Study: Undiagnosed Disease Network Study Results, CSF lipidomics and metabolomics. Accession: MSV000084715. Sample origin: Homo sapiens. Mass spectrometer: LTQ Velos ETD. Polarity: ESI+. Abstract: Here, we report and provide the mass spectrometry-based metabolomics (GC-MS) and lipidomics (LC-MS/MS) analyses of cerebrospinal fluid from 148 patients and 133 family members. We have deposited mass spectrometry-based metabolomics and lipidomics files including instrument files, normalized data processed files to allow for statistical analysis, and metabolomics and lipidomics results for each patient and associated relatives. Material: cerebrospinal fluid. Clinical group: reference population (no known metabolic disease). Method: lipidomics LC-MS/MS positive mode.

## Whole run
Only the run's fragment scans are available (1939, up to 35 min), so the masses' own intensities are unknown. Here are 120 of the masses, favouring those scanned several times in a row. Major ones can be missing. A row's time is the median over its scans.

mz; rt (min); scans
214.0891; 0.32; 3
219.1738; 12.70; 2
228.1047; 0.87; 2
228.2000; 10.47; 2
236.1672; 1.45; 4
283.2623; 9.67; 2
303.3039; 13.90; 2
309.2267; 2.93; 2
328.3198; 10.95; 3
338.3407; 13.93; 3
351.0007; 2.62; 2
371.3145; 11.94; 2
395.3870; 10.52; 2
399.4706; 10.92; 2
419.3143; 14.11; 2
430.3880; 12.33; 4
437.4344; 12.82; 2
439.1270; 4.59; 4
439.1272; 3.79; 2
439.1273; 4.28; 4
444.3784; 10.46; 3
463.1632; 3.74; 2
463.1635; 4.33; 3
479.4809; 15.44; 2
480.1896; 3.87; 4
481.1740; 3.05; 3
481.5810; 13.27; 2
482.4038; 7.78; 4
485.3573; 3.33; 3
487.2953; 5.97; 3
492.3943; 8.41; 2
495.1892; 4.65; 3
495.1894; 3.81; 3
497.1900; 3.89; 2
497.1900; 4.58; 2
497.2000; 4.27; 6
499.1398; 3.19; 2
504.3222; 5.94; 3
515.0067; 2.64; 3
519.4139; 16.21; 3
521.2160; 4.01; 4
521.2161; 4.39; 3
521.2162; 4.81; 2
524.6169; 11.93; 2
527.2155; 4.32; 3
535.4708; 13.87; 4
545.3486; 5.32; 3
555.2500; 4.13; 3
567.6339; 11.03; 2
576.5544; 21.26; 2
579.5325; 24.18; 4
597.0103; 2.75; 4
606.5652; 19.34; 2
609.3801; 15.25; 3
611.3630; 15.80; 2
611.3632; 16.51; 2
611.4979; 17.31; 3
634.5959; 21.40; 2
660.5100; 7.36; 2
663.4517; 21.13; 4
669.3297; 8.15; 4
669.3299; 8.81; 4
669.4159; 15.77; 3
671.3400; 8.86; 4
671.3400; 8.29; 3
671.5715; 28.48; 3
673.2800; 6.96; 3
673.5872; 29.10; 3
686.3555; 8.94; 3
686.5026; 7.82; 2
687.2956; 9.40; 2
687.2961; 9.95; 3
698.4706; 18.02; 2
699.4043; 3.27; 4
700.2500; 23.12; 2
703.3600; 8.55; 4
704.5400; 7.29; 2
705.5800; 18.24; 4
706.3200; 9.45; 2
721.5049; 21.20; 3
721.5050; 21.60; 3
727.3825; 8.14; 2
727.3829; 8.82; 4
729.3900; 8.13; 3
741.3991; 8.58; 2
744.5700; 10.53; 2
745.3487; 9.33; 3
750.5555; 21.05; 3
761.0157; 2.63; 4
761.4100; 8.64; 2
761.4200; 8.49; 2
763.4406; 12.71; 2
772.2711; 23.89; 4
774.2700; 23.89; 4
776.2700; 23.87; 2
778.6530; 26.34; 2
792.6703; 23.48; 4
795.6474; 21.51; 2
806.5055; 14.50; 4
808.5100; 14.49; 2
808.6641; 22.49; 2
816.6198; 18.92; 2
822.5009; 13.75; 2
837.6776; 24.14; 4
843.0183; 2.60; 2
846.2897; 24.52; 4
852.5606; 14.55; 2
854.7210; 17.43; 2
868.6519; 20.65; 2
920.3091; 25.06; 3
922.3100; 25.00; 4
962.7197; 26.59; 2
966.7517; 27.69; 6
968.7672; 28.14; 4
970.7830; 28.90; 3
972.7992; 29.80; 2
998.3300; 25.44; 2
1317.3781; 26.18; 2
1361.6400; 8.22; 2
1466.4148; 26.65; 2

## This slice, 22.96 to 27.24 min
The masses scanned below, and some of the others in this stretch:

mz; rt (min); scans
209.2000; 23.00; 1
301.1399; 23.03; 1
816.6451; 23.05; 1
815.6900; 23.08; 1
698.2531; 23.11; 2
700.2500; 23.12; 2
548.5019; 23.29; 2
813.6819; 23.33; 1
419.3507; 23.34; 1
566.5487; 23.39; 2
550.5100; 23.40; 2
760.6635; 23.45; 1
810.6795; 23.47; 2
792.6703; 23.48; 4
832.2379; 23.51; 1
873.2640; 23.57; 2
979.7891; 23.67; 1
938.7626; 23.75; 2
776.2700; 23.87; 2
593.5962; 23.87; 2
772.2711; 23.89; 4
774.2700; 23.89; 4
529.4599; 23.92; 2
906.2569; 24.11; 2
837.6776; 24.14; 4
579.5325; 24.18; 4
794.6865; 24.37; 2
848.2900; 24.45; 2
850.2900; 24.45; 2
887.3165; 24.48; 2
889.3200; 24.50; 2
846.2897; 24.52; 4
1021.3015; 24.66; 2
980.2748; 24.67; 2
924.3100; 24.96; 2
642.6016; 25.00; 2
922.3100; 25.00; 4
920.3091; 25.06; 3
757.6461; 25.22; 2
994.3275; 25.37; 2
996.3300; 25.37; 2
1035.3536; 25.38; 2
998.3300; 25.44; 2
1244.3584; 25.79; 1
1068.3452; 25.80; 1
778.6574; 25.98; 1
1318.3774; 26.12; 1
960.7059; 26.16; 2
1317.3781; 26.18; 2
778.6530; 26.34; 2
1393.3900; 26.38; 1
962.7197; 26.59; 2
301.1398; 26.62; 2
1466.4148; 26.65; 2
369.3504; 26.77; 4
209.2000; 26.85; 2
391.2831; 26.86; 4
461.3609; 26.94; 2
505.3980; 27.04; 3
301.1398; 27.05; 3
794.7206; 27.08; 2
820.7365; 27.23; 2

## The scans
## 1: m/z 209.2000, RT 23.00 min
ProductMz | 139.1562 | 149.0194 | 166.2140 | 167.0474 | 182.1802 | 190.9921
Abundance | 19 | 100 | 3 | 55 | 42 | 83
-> Tentative composition C13H25N2+. A better scan would help confirm this. Some main peaks are unassigned, so the spectrum may be mixed.

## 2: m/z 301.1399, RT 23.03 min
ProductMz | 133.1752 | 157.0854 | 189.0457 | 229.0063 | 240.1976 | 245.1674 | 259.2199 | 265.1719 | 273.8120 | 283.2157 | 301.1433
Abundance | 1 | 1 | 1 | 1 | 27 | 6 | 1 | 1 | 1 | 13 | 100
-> Tentative composition C16H22NaO4+. Another ion of the same compound would help confirm this.

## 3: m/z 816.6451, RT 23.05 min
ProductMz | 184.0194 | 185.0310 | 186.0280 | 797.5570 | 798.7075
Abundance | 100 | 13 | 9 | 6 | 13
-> Tentative composition C46H91NO8P+. A better scan would help confirm this. Some main peaks are unassigned, so the spectrum may be mixed.

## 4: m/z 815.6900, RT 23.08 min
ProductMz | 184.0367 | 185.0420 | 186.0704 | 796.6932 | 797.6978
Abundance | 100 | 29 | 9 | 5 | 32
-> A weak lead: SM 42:2;O2, C47H93N2O6P, [M+H]+. What was isolated is the M+2 isotope of that ion. Estimated probability 0.64.

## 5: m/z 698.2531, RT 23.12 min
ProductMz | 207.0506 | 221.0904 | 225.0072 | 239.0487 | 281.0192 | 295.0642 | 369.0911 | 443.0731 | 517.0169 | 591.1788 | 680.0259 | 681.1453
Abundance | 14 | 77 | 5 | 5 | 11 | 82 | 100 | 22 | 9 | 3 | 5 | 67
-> Reads as siloxane background ion. A better scan would help confirm this. Estimated probability 0.93.

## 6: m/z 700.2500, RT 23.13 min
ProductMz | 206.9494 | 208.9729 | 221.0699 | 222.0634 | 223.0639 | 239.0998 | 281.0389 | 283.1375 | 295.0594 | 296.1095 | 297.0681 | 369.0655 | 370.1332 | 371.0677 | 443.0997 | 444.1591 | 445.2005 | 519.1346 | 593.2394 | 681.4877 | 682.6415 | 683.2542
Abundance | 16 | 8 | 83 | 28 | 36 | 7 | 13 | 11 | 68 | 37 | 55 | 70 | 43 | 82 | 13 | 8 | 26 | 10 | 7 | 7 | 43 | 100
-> Reads as siloxane background ion. A better scan would help confirm this. Estimated probability 0.93.

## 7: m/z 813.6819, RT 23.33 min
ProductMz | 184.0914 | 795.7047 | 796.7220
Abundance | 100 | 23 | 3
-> Tentative composition C47H94N2O6P+. A better scan would help confirm this. Some main peaks are unassigned, so the spectrum may be mixed.

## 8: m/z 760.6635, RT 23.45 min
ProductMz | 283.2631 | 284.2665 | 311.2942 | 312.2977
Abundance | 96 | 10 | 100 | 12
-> Likely CCCCCCCCCCCCCCCCCC(=O)OCCOCCOCCOCCOCCOC(=O)CCCCCCCCCCCCCCC or a close isomer (C44H86O8, [M+NH4]+). Estimated probability 0.78.
Annotated peaks: m/z 311.2942 C20H39O2+ | m/z 283.2631 C18H35O2+

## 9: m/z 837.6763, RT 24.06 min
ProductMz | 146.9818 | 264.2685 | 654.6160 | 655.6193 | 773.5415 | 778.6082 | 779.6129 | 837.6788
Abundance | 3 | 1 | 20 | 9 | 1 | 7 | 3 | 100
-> Ion C47H95N2NaO6P+, likely [M+Na]+ of C47H95N2O6P; structure open. Estimated probability 0.99.
Annotated peaks: m/z 837.6788 C47H95N2NaO6P+ precursor | m/z 778.6082 C44H86NNaO6P+ loss of C3H9N

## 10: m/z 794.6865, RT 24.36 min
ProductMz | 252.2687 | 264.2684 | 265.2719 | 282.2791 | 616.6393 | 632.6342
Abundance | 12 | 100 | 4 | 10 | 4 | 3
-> Ion C48H92NO7+, likely [M+H-H2O]+ of C48H93NO8; structure open. Estimated probability 0.99.
Annotated peaks: m/z 282.2791 C18H36NO+ | m/z 264.2684 C18H34N+ | m/z 252.2687 C17H34N+

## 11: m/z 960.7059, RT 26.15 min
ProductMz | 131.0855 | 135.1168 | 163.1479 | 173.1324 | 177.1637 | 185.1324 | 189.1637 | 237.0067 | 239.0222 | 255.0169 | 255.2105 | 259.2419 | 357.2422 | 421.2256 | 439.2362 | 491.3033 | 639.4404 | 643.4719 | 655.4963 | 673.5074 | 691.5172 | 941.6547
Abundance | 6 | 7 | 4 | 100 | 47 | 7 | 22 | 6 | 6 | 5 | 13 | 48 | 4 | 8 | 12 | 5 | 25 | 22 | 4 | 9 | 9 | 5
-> Tentative composition C63H94NO6+. Estimated probability 0.72.
Annotated peaks: m/z 655.4963 C41H67O6+ | m/z 643.4719 C43H63O4+ | m/z 639.4404 C43H59O4+ | m/z 259.2419 C19H31+ | m/z 255.2105 C19H27+ | m/z 189.1637 C14H21+ | m/z 185.1324 C14H17+ | m/z 177.1637 C13H21+ | m/z 173.1324 C13H17+ | m/z 135.1168 C10H15+ | m/z 131.0855 C10H11+

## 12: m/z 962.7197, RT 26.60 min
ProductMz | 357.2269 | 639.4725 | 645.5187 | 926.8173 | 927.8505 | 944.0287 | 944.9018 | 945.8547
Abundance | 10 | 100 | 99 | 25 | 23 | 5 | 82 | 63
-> Ion C63H96NO6+, likely [M+NH4]+ of C63H92O6; structure open. A better scan would help confirm this. Estimated probability 0.90.
Annotated peaks: m/z 645.5187 C44H69O3+ | m/z 639.4725 C44H63O3+ | m/z 357.2269 C19H33O6+
Structure candidates for C63H92O6 [M+NH4]+, most likely first: CC(C)c1ccc2c(c1)CCC1C(C)(C(=O)OCC(COC(=O)C3(C)CCCC4(C)C5CCC(C(C)C)CC5CCC34)OC(=O)C3(C)CCCC4(C)c5ccc(C(C)C)cc5CCC34)CCCC21C (in silico): 0.14 | not listed: 0.86

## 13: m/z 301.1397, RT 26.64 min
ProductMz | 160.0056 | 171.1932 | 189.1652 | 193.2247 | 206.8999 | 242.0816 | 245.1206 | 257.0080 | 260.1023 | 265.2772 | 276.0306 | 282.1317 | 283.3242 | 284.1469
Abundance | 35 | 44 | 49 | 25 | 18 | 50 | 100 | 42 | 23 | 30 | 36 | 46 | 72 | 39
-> The ion is C16H22NaO4+. Another ion of the same compound would help confirm this.

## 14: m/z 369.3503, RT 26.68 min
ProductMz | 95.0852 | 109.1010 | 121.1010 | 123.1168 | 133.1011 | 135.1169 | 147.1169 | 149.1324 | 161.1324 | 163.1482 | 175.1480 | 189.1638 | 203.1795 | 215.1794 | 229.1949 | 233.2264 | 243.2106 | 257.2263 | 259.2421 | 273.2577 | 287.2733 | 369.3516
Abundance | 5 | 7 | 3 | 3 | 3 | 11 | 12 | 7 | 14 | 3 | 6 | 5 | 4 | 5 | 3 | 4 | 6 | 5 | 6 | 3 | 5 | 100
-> The ion is C27H45+. Estimated probability 1.00.
Annotated peaks: m/z 369.3516 C27H45+ precursor | m/z 287.2733 C21H35+ loss of C6H10 | m/z 273.2577 C20H33+ loss of C7H12 | m/z 259.2421 C19H31+ | m/z 257.2263 C19H29+ | m/z 243.2106 C18H27+ | m/z 233.2264 C17H29+ | m/z 229.1949 C17H25+ | m/z 215.1794 C16H23+ | m/z 203.1795 C15H23+ | m/z 189.1638 C14H21+ | m/z 175.1480 C13H19+ | m/z 163.1482 C12H19+ | m/z 161.1324 C12H17+ | m/z 149.1324 C11H17+ | m/z 147.1169 C11H15+ | m/z 135.1169 C10H15+ | m/z 133.1011 C10H13+ | m/z 123.1168 C9H15+ | m/z 121.1010 C9H13+ | m/z 109.1010 C8H13+ | m/z 95.0852 C7H11+

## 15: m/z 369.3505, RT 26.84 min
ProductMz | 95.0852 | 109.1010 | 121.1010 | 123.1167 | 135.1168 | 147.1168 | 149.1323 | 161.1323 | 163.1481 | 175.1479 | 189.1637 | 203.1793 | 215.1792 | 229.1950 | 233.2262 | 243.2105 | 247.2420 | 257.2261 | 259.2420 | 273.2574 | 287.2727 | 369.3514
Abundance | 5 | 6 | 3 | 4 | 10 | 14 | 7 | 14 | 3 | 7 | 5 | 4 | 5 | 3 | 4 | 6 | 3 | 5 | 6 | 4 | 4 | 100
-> The ion is C27H45+. Estimated probability 1.00.
Annotated peaks: m/z 369.3514 C27H45+ precursor | m/z 287.2727 C21H35+ loss of C6H10 | m/z 273.2574 C20H33+ loss of C7H12 | m/z 259.2420 C19H31+ | m/z 257.2261 C19H29+ | m/z 247.2420 C18H31+ | m/z 243.2105 C18H27+ | m/z 233.2262 C17H29+ | m/z 229.1950 C17H25+ | m/z 215.1792 C16H23+ | m/z 203.1793 C15H23+ | m/z 189.1637 C14H21+ | m/z 175.1479 C13H19+ | m/z 163.1481 C12H19+ | m/z 161.1323 C12H17+ | m/z 149.1323 C11H17+ | m/z 147.1168 C11H15+ | m/z 135.1168 C10H15+ | m/z 123.1167 C9H15+ | m/z 121.1010 C9H13+ | m/z 109.1010 C8H13+ | m/z 95.0852 C7H11+

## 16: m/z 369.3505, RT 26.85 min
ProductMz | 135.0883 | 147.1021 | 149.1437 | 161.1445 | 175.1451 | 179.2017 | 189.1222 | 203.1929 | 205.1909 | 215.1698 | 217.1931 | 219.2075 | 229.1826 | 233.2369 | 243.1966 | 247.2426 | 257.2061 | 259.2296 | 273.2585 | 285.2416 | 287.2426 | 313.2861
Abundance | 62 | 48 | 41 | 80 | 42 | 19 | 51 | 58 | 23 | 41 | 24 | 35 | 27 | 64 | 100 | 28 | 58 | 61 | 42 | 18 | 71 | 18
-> Tentative composition C27H45+. A better scan would help confirm this. Some main peaks are unassigned, so the spectrum may be mixed.

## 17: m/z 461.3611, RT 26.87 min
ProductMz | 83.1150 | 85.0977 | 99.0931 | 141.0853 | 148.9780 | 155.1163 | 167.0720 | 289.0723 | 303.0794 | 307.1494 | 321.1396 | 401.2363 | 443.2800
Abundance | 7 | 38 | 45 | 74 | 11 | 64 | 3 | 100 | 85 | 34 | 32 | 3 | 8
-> Tentative composition C29H49O4+. A better scan would help confirm this. Some main peaks are unassigned, so the spectrum may be mixed.

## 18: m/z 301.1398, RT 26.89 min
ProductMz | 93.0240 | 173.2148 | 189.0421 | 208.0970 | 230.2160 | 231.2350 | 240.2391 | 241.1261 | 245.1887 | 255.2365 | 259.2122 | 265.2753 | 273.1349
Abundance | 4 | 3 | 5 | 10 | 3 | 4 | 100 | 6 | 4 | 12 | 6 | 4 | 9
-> The ion is C16H22NaO4+. Another ion of the same compound would help confirm this.

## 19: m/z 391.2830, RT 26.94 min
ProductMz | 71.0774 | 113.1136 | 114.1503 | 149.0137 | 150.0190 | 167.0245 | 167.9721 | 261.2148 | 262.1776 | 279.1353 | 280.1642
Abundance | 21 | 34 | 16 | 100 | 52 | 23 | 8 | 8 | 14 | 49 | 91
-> Tentative composition C24H39O4+. A better scan would help confirm this. Some main peaks are unassigned, so the spectrum may be mixed.

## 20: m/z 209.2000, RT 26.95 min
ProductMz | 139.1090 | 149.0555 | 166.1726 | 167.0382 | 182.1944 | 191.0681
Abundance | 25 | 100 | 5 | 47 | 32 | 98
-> The ion is C13H25N2+. A better scan would help confirm this. Some main peaks are unassigned, so the spectrum may be mixed.

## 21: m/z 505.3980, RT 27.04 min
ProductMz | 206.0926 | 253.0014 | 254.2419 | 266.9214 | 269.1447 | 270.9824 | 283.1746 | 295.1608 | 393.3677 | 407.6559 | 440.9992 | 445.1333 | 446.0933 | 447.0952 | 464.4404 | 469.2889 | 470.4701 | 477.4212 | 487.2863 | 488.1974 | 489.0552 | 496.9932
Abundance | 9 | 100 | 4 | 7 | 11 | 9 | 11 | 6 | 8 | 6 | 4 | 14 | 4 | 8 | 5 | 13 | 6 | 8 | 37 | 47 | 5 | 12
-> Tentative composition C30H53N2O4+. A better scan would help confirm this. Some main peaks are unassigned, so the spectrum may be mixed.

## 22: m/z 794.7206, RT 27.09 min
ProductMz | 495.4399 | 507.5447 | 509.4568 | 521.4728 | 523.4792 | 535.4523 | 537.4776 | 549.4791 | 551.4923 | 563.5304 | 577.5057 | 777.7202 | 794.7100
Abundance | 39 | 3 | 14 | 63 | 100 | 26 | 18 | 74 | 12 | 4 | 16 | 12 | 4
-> Tentative composition C49H96NO6+.

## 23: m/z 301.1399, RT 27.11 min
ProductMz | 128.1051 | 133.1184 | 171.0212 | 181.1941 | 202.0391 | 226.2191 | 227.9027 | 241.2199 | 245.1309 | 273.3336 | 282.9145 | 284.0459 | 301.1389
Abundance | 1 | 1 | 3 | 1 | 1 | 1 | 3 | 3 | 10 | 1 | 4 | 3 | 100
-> Tentative composition C16H22NaO4+. A better scan would help confirm this.

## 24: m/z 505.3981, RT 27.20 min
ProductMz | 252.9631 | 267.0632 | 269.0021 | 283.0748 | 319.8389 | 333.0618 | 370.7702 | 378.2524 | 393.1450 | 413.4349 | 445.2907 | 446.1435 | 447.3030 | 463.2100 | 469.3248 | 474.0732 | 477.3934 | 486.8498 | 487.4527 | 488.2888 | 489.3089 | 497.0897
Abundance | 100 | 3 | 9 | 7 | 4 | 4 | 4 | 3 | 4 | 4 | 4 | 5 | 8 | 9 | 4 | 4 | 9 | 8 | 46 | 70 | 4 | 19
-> Tentative composition C30H53N2O4+. A better scan would help confirm this. Some main peaks are unassigned, so the spectrum may be mixed.

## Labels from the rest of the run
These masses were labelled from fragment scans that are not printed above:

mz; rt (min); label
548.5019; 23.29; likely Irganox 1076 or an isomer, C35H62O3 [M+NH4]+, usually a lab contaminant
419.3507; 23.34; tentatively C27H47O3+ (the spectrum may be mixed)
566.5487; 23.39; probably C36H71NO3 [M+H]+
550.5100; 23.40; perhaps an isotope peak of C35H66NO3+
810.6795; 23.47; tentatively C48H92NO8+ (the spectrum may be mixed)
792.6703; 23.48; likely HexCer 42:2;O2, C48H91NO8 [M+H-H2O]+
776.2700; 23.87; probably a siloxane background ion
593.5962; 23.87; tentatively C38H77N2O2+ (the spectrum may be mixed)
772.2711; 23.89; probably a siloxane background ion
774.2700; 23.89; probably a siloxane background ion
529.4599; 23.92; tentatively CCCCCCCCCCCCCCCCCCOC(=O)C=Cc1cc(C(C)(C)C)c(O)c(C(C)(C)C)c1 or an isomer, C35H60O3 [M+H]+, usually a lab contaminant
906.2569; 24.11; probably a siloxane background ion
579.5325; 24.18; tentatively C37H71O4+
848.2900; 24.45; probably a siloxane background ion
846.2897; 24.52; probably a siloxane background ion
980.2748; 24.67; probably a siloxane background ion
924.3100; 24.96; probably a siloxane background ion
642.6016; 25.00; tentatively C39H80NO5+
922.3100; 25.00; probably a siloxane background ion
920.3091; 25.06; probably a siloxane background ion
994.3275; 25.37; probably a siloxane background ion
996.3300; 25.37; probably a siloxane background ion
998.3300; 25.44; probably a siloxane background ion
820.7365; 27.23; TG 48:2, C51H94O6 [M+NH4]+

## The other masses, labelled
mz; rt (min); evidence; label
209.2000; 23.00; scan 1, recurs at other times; tentatively C13H25N2+ (the spectrum may be mixed) (perhaps background, or a peak's tail)
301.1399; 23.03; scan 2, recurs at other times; tentatively C16H22NaO4+ (perhaps background, or a peak's tail)
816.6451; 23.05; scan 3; tentatively C46H91NO8P+ (the spectrum may be mixed)
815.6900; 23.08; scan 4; perhaps an isotope peak of C47H94N2O6P+
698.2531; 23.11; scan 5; probably a siloxane background ion
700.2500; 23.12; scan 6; probably a siloxane background ion
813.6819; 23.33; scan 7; tentatively C47H94N2O6P+ (the spectrum may be mixed)
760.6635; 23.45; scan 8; likely CCCCCCCCCCCCCCCCCC(=O)OCCOCCOCCOCCOCCOC(=O)CCCCCCCCCCCCCCC or an isomer, C44H86O8 [M+NH4]+, usually a lab contaminant
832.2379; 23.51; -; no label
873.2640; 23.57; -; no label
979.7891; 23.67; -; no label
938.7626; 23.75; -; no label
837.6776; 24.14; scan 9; probably C47H95N2O6P [M+Na]+
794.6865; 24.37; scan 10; probably C48H93NO8 [M+H-H2O]+
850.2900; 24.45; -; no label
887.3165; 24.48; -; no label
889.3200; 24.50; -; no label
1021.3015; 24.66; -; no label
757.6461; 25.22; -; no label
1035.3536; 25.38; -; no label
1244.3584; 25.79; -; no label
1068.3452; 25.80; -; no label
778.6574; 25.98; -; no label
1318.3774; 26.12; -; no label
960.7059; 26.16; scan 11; tentatively C63H94NO6+
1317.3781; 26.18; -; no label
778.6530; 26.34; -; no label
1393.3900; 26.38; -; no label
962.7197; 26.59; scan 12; probably C63H92O6 [M+NH4]+
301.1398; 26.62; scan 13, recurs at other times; probably C16H22NaO4+ (perhaps background, or a peak's tail)
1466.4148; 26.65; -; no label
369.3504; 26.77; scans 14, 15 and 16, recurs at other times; C27H45+ (perhaps background, or a peak's tail)
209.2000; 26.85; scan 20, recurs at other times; probably C13H25N2+ (the spectrum may be mixed) (perhaps background, or a peak's tail)
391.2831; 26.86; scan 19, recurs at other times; tentatively C24H39O4+ (the spectrum may be mixed) (perhaps background, or a peak's tail)
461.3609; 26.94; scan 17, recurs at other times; tentatively C29H49O4+ (the spectrum may be mixed) (perhaps background, or a peak's tail)
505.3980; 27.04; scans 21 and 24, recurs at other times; tentatively C30H53N2O4+ (the spectrum may be mixed) (perhaps background, or a peak's tail)
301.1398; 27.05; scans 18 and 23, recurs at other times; probably C16H22NaO4+ (perhaps background, or a peak's tail)
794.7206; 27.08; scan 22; tentatively C49H96NO6+